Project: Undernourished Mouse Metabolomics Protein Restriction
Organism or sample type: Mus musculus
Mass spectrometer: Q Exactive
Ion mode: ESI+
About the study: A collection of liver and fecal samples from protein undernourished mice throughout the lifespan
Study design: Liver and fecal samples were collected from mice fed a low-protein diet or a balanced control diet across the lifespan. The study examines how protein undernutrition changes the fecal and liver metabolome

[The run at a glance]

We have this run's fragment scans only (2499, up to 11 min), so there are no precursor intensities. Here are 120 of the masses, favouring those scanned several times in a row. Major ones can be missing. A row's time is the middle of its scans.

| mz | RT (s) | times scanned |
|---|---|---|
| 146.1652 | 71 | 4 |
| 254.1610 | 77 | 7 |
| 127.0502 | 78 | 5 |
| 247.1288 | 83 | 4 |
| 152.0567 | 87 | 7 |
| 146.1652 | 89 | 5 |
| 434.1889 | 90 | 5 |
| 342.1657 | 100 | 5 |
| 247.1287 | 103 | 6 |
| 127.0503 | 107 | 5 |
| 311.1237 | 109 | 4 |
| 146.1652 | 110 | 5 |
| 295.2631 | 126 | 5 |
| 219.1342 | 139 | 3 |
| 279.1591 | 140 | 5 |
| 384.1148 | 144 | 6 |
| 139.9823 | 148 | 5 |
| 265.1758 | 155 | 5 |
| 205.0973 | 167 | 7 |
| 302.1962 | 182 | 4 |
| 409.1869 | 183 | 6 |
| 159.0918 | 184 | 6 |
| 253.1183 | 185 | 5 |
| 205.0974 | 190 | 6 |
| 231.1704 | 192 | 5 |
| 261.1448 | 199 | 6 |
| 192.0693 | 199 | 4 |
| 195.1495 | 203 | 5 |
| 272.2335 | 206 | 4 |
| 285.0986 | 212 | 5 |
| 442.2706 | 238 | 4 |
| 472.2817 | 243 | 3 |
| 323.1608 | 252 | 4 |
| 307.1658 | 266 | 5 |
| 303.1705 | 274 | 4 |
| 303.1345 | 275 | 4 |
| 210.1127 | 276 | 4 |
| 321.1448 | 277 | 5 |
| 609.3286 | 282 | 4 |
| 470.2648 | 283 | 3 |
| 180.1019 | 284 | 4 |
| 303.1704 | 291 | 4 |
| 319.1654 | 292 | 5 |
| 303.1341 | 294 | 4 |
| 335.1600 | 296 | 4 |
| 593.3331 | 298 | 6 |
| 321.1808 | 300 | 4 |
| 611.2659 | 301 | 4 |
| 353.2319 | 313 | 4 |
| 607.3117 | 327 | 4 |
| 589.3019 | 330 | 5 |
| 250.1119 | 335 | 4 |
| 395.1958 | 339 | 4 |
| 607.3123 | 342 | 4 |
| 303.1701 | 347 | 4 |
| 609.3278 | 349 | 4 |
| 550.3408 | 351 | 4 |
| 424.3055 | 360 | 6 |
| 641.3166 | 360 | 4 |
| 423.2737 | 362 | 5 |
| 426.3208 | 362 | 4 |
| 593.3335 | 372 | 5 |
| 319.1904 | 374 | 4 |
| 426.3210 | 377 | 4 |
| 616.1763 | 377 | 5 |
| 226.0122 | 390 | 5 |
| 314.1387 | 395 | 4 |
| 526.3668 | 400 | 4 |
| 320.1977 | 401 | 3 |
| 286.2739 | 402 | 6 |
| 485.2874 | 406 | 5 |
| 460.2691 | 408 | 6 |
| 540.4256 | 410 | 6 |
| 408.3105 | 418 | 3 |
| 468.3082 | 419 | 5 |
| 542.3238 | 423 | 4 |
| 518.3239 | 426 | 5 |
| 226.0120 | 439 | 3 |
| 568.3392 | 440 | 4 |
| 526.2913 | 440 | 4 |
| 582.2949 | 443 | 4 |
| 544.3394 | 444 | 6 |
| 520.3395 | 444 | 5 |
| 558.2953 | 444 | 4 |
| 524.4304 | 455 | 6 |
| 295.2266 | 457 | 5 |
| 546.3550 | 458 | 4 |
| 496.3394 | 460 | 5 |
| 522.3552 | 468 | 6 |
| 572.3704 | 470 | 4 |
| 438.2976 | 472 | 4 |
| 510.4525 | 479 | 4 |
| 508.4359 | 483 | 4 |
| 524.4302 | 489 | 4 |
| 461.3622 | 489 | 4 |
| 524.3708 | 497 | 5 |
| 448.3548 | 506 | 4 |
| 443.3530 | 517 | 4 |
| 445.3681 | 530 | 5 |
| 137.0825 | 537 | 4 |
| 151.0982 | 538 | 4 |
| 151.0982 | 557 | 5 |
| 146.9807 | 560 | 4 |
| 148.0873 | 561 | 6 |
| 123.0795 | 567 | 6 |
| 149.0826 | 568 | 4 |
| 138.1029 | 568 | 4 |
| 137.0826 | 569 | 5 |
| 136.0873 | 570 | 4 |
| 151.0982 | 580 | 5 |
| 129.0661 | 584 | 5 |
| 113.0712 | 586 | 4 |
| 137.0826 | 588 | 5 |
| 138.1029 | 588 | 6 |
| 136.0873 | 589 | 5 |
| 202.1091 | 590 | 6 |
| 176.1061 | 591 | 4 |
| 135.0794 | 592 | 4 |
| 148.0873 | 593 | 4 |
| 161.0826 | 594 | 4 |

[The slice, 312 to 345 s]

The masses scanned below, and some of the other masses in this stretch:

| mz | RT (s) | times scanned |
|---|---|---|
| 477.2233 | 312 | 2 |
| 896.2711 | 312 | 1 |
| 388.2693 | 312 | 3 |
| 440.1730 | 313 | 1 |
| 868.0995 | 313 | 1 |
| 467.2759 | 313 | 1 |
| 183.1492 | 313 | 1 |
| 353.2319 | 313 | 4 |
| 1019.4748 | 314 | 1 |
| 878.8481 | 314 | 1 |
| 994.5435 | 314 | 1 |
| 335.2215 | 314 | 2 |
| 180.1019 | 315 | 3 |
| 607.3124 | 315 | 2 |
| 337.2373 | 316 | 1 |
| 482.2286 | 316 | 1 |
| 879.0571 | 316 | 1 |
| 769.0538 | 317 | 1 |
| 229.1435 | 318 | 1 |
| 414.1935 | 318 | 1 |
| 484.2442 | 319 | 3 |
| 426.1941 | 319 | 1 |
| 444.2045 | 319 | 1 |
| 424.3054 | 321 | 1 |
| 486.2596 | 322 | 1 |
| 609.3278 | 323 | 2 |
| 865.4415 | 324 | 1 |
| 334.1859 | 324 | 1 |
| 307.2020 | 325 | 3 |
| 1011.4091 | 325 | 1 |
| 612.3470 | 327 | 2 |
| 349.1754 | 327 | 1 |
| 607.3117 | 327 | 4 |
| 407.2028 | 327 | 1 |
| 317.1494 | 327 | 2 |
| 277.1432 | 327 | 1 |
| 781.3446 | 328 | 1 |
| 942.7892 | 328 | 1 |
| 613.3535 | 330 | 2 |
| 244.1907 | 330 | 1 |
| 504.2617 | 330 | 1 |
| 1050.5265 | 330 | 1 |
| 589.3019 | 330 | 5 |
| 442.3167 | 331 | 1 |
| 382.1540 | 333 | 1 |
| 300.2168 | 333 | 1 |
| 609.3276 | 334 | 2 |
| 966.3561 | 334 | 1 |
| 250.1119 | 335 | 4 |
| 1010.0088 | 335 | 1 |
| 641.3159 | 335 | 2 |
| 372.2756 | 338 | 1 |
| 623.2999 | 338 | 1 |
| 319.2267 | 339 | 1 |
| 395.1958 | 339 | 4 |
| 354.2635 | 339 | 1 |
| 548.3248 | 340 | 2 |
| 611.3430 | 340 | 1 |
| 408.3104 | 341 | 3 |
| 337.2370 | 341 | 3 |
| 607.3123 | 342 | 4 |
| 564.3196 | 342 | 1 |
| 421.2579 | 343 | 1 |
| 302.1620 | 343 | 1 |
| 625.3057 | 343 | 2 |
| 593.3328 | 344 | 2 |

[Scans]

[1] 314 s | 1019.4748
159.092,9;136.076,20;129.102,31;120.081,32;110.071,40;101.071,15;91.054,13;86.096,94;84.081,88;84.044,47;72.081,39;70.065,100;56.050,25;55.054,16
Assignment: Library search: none. Formula: undetermined. Small ions: 159.092 C10H11N2+, 136.076 C8H10NO+, 129.102 C6H13N2O+, 120.081 C8H10N+, 101.071 C4H9N2O+, 91.054 C7H7+, 86.096 C5H12N+, 84.081 C5H10N+, 84.044 C4H6NO+, 72.081 C4H10N+, 70.065 C4H8N+, 56.050 C3H6N+, 55.054 C4H7+. Possible markers: 136.076 (tyrosine immonium), 120.081 (phenylalanine immonium), 86.096 (leucine or isoleucine immonium).

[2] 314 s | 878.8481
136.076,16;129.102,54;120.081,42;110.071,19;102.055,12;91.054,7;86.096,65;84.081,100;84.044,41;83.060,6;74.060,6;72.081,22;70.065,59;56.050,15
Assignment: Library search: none. Formula: undetermined. Small ions: 120.081 C8H10N+, 102.055 C4H8NO2+, 91.054 C7H7+, 86.096 C5H12N+, 84.081 C5H10N+, 84.044 C4H6NO+, 83.060 C4H7N2+, 74.060 C3H8NO+, 72.081 C4H10N+, 70.065 C4H8N+, 56.050 C3H6N+. Possible markers: 120.081 (phenylalanine immonium), 86.096 (leucine or isoleucine immonium), 84.081 (lysine or pipecolate immonium).

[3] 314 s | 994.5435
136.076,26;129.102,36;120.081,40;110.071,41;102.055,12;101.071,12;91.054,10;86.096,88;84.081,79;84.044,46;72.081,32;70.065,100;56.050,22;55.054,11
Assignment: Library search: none. Formula: undetermined. Small ions: 129.102 C6H13N2O+, 120.081 C8H10N+, 102.055 C4H8NO2+, 101.071 C4H9N2O+, 91.054 C7H7+, 86.096 C5H12N+, 84.081 C5H10N+, 84.044 C4H6NO+, 72.081 C4H10N+, 70.065 C4H8N+, 56.050 C3H6N+, 55.054 C4H7+. Possible markers: 120.081 (phenylalanine immonium), 86.096 (leucine or isoleucine immonium), 84.081 (lysine or pipecolate immonium).

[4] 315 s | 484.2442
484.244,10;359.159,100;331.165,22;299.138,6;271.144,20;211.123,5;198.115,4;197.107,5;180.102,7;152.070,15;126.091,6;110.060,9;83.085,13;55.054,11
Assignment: Likely formula C26H33N3O6 ([M+H]+, ion C26H34N3O6+). (p = 0.87). Class: Tetrapyrroles and derivatives.
Peaks: m/z 55.054 C4H7+; m/z 83.085 C6H11+; m/z 110.060 C6H8NO+; m/z 126.091 C7H12NO+; m/z 152.070 C8H10NO2+; m/z 180.102 C10H14NO2+; m/z 197.107 C13H13N2+; m/z 211.123 C14H15N2+; m/z 271.144 C16H19N2O2+; m/z 299.138 C17H19N2O3+; m/z 331.165 C18H23N2O4+; m/z 359.159 C19H23N2O5+; m/z 484.244 C26H34N3O6+ (precursor)

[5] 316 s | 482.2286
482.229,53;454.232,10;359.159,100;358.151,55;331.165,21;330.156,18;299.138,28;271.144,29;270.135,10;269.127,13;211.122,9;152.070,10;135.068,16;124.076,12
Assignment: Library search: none. Formula candidates: C26H32N3O6+, score 0.20.

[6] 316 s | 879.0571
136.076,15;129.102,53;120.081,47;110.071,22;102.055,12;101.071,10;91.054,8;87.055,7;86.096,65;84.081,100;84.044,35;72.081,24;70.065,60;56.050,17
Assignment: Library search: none. Formula: undetermined. Small ions: 120.081 C8H10N+, 102.055 C4H8NO2+, 101.071 C4H9N2O+, 91.054 C7H7+, 87.055 C3H7N2O+, 86.096 C5H12N+, 84.081 C5H10N+, 84.044 C4H6NO+, 72.081 C4H10N+, 70.065 C4H8N+, 56.050 C3H6N+. Possible markers: 120.081 (phenylalanine immonium), 86.096 (leucine or isoleucine immonium), 84.081 (lysine or pipecolate immonium).

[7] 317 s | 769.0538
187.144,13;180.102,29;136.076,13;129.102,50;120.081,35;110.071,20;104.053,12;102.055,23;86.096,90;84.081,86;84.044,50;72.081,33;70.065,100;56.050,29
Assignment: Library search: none. Formula: undetermined. Small ions: 136.076 C8H10NO+, 120.081 C8H10N+, 110.071 C5H8N3+, 102.055 C4H8NO2+, 86.096 C5H12N+, 84.081 C5H10N+, 84.044 C4H6NO+, 72.081 C4H10N+, 70.065 C4H8N+, 56.050 C3H6N+. Possible markers: 120.081 (phenylalanine immonium), 110.071 (histidine immonium), 86.096 (leucine or isoleucine immonium).

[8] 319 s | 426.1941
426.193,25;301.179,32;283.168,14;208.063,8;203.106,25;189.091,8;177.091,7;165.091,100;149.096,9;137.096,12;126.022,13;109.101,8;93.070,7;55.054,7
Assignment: Likely formula C21H31NO6S ([M+H]+, ion C21H32NO6S+). (p = 0.81).
Peaks: m/z 55.054 C4H7+; m/z 93.070 C7H9+; m/z 109.101 C8H13+; m/z 126.022 C2H8NO3S+; m/z 137.096 C9H13O+; m/z 149.096 C10H13O+; m/z 165.091 C10H13O2+; m/z 177.091 C11H13O2+; m/z 189.091 C12H13O2+; m/z 203.106 C13H15O2+; m/z 208.063 C7H14NO4S+; m/z 283.168 C19H23O2+; m/z 301.179 C19H25O3+; m/z 426.193 C21H32NO6S+ (precursor)

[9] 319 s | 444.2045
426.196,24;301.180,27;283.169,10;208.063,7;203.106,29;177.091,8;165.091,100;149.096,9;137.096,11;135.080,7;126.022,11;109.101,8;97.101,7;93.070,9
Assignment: Best ion formula, uncertain: C21H34NO7S+. This ion alone may not settle the call. (p = 0.78).
Peaks: m/z 93.070 C7H9+; m/z 97.101 C7H13+; m/z 109.101 C8H13+; m/z 126.022 C2H8NO3S+; m/z 135.080 C9H11O+; m/z 137.096 C9H13O+; m/z 149.096 C10H13O+; m/z 165.091 C10H13O2+; m/z 177.091 C11H13O2+; m/z 203.106 C13H15O2+; m/z 208.063 C7H14NO4S+; m/z 283.169 C19H23O2+; m/z 301.180 C19H25O3+; m/z 426.196 C21H32NO6S+ (loss of H2O)

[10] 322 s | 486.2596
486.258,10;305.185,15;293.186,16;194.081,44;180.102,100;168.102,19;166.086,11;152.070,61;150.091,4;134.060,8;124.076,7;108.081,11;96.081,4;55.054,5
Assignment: Likely formula C26H35N3O6 ([M+H]+, ion C26H36N3O6+). (p = 0.78).
Peaks: m/z 55.054 C4H7+; m/z 96.081 C6H10N+; m/z 108.081 C7H10N+; m/z 124.076 C7H10NO+; m/z 134.060 C8H8NO+; m/z 150.091 C9H12NO+; m/z 152.070 C8H10NO2+; m/z 166.086 C9H12NO2+; m/z 168.102 C9H14NO2+; m/z 180.102 C10H14NO2+; m/z 194.081 C10H12NO3+; m/z 293.186 C16H25N2O3+; m/z 305.185 C17H25N2O3+; m/z 486.258 C26H36N3O6+ (precursor)
Structure candidates for C26H35N3O6 [M+H]+, most likely first: CCC1C(=O)NC(Cc2[nH]c(Cc3[nH]c(C=O)c(C)c3CCC(=O)O)c(CCC(=O)O)c2C)C1C (in silico) 12%; not listed 88%

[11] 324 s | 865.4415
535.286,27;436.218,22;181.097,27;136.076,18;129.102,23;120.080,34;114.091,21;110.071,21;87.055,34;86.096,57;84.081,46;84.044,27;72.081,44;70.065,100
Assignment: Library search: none. Formula: undetermined. Small ions: 129.102 C6H13N2O+, 120.080 C8H10N+, 87.055 C3H7N2O+, 86.096 C5H12N+, 84.081 C5H10N+, 84.044 C4H6NO+, 72.081 C4H10N+, 70.065 C4H8N+. Possible markers: 120.080 (phenylalanine immonium), 86.096 (leucine or isoleucine immonium), 84.081 (lysine or pipecolate immonium).

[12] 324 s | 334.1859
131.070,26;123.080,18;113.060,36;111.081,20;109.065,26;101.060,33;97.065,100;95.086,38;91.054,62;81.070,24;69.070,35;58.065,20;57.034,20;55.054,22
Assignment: Best ion formula, uncertain: C15H28NO7+. The call may need more than this one scan. (p = 0.82).
Peaks: m/z 55.054 C4H7+; m/z 57.034 C3H5O+; m/z 69.070 C5H9+; m/z 81.070 C6H9+; m/z 91.054 C7H7+; m/z 95.086 C7H11+; m/z 97.065 C6H9O+; m/z 101.060 C5H9O2+; m/z 109.065 C7H9O+; m/z 111.081 C7H11O+; m/z 113.060 C6H9O2+; m/z 123.080 C8H11O+; m/z 131.070 C6H11O3+

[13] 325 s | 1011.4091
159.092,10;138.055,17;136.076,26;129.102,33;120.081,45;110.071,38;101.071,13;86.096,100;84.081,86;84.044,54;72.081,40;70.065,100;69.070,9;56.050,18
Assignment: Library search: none. Formula: undetermined. Small ions: 159.092 C10H11N2+, 138.055 C7H8NO2+, 120.081 C8H10N+, 101.071 C4H9N2O+, 86.096 C5H12N+, 84.081 C5H10N+, 84.044 C4H6NO+, 72.081 C4H10N+, 70.065 C4H8N+, 69.070 C5H9+, 56.050 C3H6N+. Possible markers: 120.081 (phenylalanine immonium), 86.096 (leucine or isoleucine immonium), 84.081 (lysine or pipecolate immonium).

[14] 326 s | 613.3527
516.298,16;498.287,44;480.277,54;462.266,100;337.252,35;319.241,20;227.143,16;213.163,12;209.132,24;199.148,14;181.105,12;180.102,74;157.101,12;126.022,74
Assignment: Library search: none. Formula: undetermined. Small ions: 157.101 C12H13+.

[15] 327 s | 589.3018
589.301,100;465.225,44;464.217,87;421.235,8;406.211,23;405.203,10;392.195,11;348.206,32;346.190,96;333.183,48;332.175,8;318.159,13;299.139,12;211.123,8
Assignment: Likely formula C33H40N4O6 ([M+H]+, ion C33H41N4O6+). (p = 0.85). Class: Tetrapyrroles and derivatives.
Peaks: m/z 211.123 C14H15N2+; m/z 299.139 C17H19N2O3+; m/z 318.159 C20H20N3O+; m/z 332.175 C21H22N3O+; m/z 346.190 C22H24N3O+; m/z 348.206 C22H26N3O+; m/z 392.195 C23H26N3O3+; m/z 405.203 C21H29N2O6+; m/z 406.211 C24H28N3O3+; m/z 464.217 C26H30N3O5+; m/z 465.225 C28H33O6+; m/z 589.301 C33H41N4O6+ (precursor)
Structure candidates for C33H40N4O6 [M+H]+, most likely first: CC=C1C(=CC2=NC(=Cc3[nH]c(CC4NC(=O)C(CC)=C4C)c(C)c3CCC(=O)O)C(CCC(=O)O)=C2C)NC(=O)C1C (in silico) 10%; not listed 90%

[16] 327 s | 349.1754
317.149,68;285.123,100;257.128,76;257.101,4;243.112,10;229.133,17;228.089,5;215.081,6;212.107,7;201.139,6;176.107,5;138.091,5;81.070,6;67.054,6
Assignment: Likely formula C18H24N2O5 ([M+H]+, ion C18H25N2O5+). (p = 0.89).
Peaks: m/z 67.054 C5H7+; m/z 81.070 C6H9+; m/z 138.091 C8H12NO+; m/z 176.107 C11H14NO+; m/z 201.139 C13H17N2+; m/z 212.107 C14H14NO+; m/z 215.081 C12H11N2O2+; m/z 229.133 C14H17N2O+; m/z 243.112 C14H15N2O2+; m/z 257.128 C15H17N2O2+ (loss of C3H8O3); m/z 285.123 C16H17N2O3+; m/z 317.149 C17H21N2O4+ (loss of CH4O)

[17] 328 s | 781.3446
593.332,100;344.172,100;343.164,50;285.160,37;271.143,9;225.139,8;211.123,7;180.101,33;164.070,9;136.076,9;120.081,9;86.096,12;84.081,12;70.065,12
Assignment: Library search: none. Formula: undetermined. Small ions: 136.076 C8H10NO+, 120.081 C8H10N+, 86.096 C5H12N+, 84.081 C5H10N+, 70.065 C4H8N+.

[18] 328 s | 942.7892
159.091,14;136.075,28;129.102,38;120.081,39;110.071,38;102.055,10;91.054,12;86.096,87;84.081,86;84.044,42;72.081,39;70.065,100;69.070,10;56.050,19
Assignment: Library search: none. Formula: undetermined. Small ions: 159.091 C10H11N2+, 120.081 C8H10N+, 102.055 C4H8NO2+, 91.054 C7H7+, 86.096 C5H12N+, 84.081 C5H10N+, 84.044 C4H6NO+, 72.081 C4H10N+, 70.065 C4H8N+, 69.070 C5H9+, 56.050 C3H6N+. Possible markers: 120.081 (phenylalanine immonium), 86.096 (leucine or isoleucine immonium), 84.081 (lysine or pipecolate immonium).

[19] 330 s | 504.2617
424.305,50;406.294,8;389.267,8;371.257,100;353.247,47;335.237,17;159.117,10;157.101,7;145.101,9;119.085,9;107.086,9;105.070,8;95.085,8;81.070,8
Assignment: Composition C24H42NO8S+; not identified further.

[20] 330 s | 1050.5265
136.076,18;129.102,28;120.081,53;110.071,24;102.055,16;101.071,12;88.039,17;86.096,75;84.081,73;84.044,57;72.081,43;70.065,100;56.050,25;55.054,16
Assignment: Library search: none. Formula: undetermined. Small ions: 136.076 C8H10NO+, 120.081 C8H10N+, 102.055 C4H8NO2+, 101.071 C4H9N2O+, 88.039 C3H6NO2+, 86.096 C5H12N+, 84.081 C5H10N+, 84.044 C4H6NO+, 72.081 C4H10N+, 70.065 C4H8N+, 56.050 C3H6N+, 55.054 C4H7+. Possible markers: 136.076 (tyrosine immonium), 120.081 (phenylalanine immonium), 86.096 (leucine or isoleucine immonium).

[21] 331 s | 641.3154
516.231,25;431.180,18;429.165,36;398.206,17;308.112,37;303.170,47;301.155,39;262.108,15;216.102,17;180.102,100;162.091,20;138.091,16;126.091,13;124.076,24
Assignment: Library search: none. Formula: undetermined. Small ions: 124.076 C7H10NO+.

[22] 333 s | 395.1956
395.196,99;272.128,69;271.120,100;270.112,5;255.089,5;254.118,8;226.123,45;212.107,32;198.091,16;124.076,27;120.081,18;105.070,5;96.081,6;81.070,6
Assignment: Likely formula C23H26N2O4 ([M+H]+, ion C23H27N2O4+). A better scan would help confirm this. (p = 0.71).
Peaks: m/z 81.070 C6H9+; m/z 96.081 C6H10N+; m/z 105.070 C8H9+; m/z 120.081 C8H10N+; m/z 124.076 C7H10NO+; m/z 198.091 C13H12NO+; m/z 212.107 C14H14NO+; m/z 226.123 C15H16NO+; m/z 254.118 C16H16NO2+; m/z 270.112 C16H16NO3+; m/z 271.120 C16H17NO3+•; m/z 272.128 C16H18NO3+; m/z 395.196 C23H27N2O4+ (precursor)

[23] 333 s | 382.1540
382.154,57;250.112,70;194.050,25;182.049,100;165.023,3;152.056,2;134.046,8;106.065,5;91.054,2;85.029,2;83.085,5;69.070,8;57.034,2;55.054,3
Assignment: Likely CSc1nc(NCC=C(C)C)c2ncn(C3OC(CO)C(O)C3O)c2n1 (C16H23N5O4S, [M+H]+). (p = 0.78). Class: Purine nucleosides.
Peaks: m/z 69.070 C5H9+ (piece *CC=C(C)C); m/z 83.085 C6H11+; m/z 106.065 C7H8N+; m/z 134.046 C5H4N5+; m/z 182.049 C6H8N5S+; m/z 194.050 C7H8N5S+; m/z 250.112 C11H16N5S+ (piece *n1cnc2c(NCC=C(C)C)nc(SC)nc21); m/z 382.154 C16H24N5O4S+ (precursor)
Structure candidates for C16H23N5O4S [M+H]+, most likely first: CSc1nc(NCC=C(C)C)c2ncn(C3OC(CO)C(O)C3O)c2n1 78%; not listed 22%

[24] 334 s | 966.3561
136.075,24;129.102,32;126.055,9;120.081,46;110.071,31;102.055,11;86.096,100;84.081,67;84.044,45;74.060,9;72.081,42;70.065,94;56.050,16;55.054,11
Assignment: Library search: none. Formula: undetermined. Small ions: 126.055 C6H8NO2+, 120.081 C8H10N+, 110.071 C5H8N3+, 102.055 C4H8NO2+, 86.096 C5H12N+, 84.081 C5H10N+, 84.044 C4H6NO+, 74.060 C3H8NO+, 72.081 C4H10N+, 70.065 C4H8N+, 56.050 C3H6N+, 55.054 C4H7+. Possible markers: 120.081 (phenylalanine immonium), 110.071 (histidine immonium), 86.096 (leucine or isoleucine immonium).

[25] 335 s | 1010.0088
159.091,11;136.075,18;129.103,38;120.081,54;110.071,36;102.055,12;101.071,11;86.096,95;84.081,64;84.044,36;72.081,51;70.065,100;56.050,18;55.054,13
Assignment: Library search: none. Formula: undetermined. Small ions: 159.091 C10H11N2+, 129.103 C6H13N2O+, 120.081 C8H10N+, 102.055 C4H8NO2+, 101.071 C4H9N2O+, 86.096 C5H12N+, 84.081 C5H10N+, 84.044 C4H6NO+, 72.081 C4H10N+, 70.065 C4H8N+, 56.050 C3H6N+, 55.054 C4H7+. Possible markers: 120.081 (phenylalanine immonium), 86.096 (leucine or isoleucine immonium), 84.081 (lysine or pipecolate immonium).

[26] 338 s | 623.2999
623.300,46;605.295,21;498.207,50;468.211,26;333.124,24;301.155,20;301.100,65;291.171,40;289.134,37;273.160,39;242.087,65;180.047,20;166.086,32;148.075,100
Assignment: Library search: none. Formula candidates: C31H47N2O9S+, score 0.08.

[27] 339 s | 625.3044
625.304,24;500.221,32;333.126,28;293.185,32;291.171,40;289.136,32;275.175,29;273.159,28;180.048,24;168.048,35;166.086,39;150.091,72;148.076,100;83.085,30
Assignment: Likely formula C33H44N4O6S ([M+H]+, ion C33H45N4O6S+). (p = 0.75). Class: Tetrapyrroles and derivatives.
Peaks: m/z 83.085 C6H11+; m/z 148.076 C9H10NO+; m/z 150.091 C9H12NO+; m/z 166.086 C9H12NO2+; m/z 168.048 C8H10NOS+; m/z 180.048 C9H10NOS+; m/z 273.159 C16H21N2O2+; m/z 275.175 C16H23N2O2+; m/z 289.136 C16H21N2OS+; m/z 291.171 C16H23N2O3+; m/z 293.185 C16H25N2O3+; m/z 500.221 C26H34N3O5S+; m/z 625.304 C33H45N4O6S+ (precursor)

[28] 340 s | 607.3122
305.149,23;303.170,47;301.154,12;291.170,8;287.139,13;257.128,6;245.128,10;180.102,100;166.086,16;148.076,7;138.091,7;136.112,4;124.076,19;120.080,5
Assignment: Best ion formula, uncertain: C33H43N4O7+. (p = 0.82). Class: Tetrapyrroles and derivatives.
Peaks: m/z 120.080 C8H10N+; m/z 124.076 C7H10NO+; m/z 138.091 C8H12NO+; m/z 148.076 C9H10NO+; m/z 166.086 C9H12NO2+; m/z 180.102 C10H14NO2+; m/z 245.128 C14H17N2O2+; m/z 257.128 C15H17N2O2+; m/z 287.139 C16H19N2O3+; m/z 291.170 C16H23N2O3+; m/z 301.154 C17H21N2O3+; m/z 303.170 C17H23N2O3+; m/z 305.149 C16H21N2O4+

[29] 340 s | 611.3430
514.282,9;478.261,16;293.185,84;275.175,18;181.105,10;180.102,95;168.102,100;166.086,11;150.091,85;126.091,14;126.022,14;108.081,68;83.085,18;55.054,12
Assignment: Likely formula C33H46N4O7 ([M+H]+, ion C33H47N4O7+). (p = 0.81). Class: Tetrapyrroles and derivatives.
Peaks: m/z 55.054 C4H7+; m/z 83.085 C6H11+; m/z 108.081 C7H10N+; m/z 126.091 C7H12NO+; m/z 150.091 C9H12NO+; m/z 166.086 C9H12NO2+; m/z 168.102 C9H14NO2+; m/z 180.102 C10H14NO2+; m/z 275.175 C16H23N2O2+; m/z 293.185 C16H25N2O3+

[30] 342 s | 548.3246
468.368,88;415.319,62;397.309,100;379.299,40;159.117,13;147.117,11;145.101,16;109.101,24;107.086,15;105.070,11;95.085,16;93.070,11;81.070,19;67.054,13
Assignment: Composition C27H50NO8S+; not identified further. (p = 1.00). Class: Steroids and steroid derivatives.
Peaks: m/z 67.054 C5H7+; m/z 81.070 C6H9+; m/z 93.070 C7H9+; m/z 95.085 C7H11+; m/z 105.070 C8H9+; m/z 107.086 C8H11+; m/z 109.101 C8H13+; m/z 145.101 C11H13+; m/z 147.117 C11H15+; m/z 159.117 C12H15+; m/z 468.368 C27H50NO5+ (loss of SO3)

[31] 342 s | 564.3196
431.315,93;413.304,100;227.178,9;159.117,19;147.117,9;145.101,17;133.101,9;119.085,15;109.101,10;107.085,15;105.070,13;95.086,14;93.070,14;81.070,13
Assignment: Likely formula C27H46O9S ([M+NH4]+, ion C27H50NO9S+).

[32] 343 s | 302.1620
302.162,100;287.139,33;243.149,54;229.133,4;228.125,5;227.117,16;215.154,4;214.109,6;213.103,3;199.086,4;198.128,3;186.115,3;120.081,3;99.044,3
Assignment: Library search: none. Formula: undetermined. Small ions: 120.081 C8H10N+.

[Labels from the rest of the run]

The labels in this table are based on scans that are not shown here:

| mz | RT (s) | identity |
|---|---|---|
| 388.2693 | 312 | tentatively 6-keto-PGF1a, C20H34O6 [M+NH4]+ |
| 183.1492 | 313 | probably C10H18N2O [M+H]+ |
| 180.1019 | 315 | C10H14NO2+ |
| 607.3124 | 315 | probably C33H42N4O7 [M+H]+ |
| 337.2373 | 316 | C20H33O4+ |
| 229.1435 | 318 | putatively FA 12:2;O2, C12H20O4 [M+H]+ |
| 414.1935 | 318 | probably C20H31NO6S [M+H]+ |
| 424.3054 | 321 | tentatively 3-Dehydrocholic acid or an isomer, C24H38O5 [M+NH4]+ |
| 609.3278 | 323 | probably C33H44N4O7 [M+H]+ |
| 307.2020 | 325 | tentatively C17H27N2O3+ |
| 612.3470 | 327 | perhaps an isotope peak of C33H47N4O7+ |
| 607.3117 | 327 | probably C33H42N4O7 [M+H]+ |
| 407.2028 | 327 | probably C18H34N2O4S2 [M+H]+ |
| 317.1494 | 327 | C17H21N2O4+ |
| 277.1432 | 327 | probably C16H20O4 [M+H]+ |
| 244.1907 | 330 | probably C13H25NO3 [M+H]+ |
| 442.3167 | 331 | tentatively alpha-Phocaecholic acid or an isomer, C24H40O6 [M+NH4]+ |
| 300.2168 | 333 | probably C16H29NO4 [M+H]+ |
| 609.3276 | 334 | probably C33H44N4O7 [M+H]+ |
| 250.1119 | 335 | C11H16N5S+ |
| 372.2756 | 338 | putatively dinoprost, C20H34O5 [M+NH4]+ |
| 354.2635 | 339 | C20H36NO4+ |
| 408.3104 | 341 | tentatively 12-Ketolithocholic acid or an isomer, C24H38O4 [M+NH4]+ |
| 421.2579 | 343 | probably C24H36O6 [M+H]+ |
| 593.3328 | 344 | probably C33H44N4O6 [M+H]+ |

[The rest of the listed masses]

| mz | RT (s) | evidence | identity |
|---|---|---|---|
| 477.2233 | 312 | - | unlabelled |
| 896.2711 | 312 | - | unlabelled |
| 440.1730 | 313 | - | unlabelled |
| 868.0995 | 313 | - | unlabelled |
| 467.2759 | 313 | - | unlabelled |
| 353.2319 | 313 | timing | probably [M+H-H2O]+ of the molecule that gives 388.2693 (tentatively 6-keto-PGF1a) |
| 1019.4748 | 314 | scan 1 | unlabelled |
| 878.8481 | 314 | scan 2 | unlabelled |
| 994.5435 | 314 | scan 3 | unlabelled |
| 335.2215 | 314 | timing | probably [M+H-2H2O]+ of the molecule that gives 388.2693 (tentatively 6-keto-PGF1a) |
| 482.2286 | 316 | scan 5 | unlabelled |
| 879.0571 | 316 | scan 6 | unlabelled |
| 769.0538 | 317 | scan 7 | unlabelled |
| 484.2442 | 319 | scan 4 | probably C26H33N3O6 [M+H]+ |
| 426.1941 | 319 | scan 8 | probably C21H31NO6S [M+H]+ |
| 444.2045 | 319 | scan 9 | tentatively C21H34NO7S+ |
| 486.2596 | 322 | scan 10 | probably C26H35N3O6 [M+H]+ |
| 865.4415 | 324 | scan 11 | unlabelled |
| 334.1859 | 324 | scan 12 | tentatively C15H28NO7+ |
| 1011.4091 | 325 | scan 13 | unlabelled |
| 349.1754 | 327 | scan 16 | probably C18H24N2O5 [M+H]+ |
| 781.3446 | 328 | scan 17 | unlabelled |
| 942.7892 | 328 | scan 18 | unlabelled |
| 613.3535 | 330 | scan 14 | unlabelled |
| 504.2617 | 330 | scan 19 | probably C24H42NO8S+ |
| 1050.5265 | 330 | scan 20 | unlabelled |
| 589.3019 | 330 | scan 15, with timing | probably [M+H-H2O]+ of the molecule that gives 607.3117 (C33H42N4O7) |
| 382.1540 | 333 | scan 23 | likely CSc1nc(NCC=C(C)C)c2ncn(C3OC(CO)C(O)C3O)c2n1, C16H23N5O4S [M+H]+ |
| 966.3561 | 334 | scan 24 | unlabelled |
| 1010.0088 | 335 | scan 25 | unlabelled |
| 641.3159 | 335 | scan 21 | unlabelled |
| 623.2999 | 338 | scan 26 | unlabelled |
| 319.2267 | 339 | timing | probably [M+H-2H2O]+ of the molecule that gives 372.2756 (putatively dinoprost) |
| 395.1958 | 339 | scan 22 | probably C23H26N2O4 [M+H]+ |
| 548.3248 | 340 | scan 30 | C27H50NO8S+ |
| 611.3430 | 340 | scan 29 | probably C33H46N4O7 [M+H]+ |
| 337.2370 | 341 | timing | probably [M+H-H2O]+ of the molecule that gives 372.2756 (putatively dinoprost) |
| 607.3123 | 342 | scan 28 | tentatively C33H43N4O7+ |
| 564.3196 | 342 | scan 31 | probably C27H46O9S [M+NH4]+ |
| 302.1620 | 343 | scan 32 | unlabelled |
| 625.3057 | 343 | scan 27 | probably C33H44N4O6S [M+H]+ |

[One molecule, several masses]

- At 312 s, 3 masses probably come from one molecule, tentatively 6-keto-PGF1a (C20H34O6): 388.2693 [M+NH4]+, 353.2319 [M+H-H2O]+ and 335.2215 [M+H-2H2O]+.
- At 327 s, 2 masses probably come from one molecule, C33H42N4O7: 607.3117 [M+H]+ and 589.3019 [M+H-H2O]+.
- At 338 s, 3 masses probably come from one molecule, putatively dinoprost (C20H34O5): 372.2756 [M+NH4]+, 337.2370 [M+H-H2O]+ and 319.2267 [M+H-2H2O]+.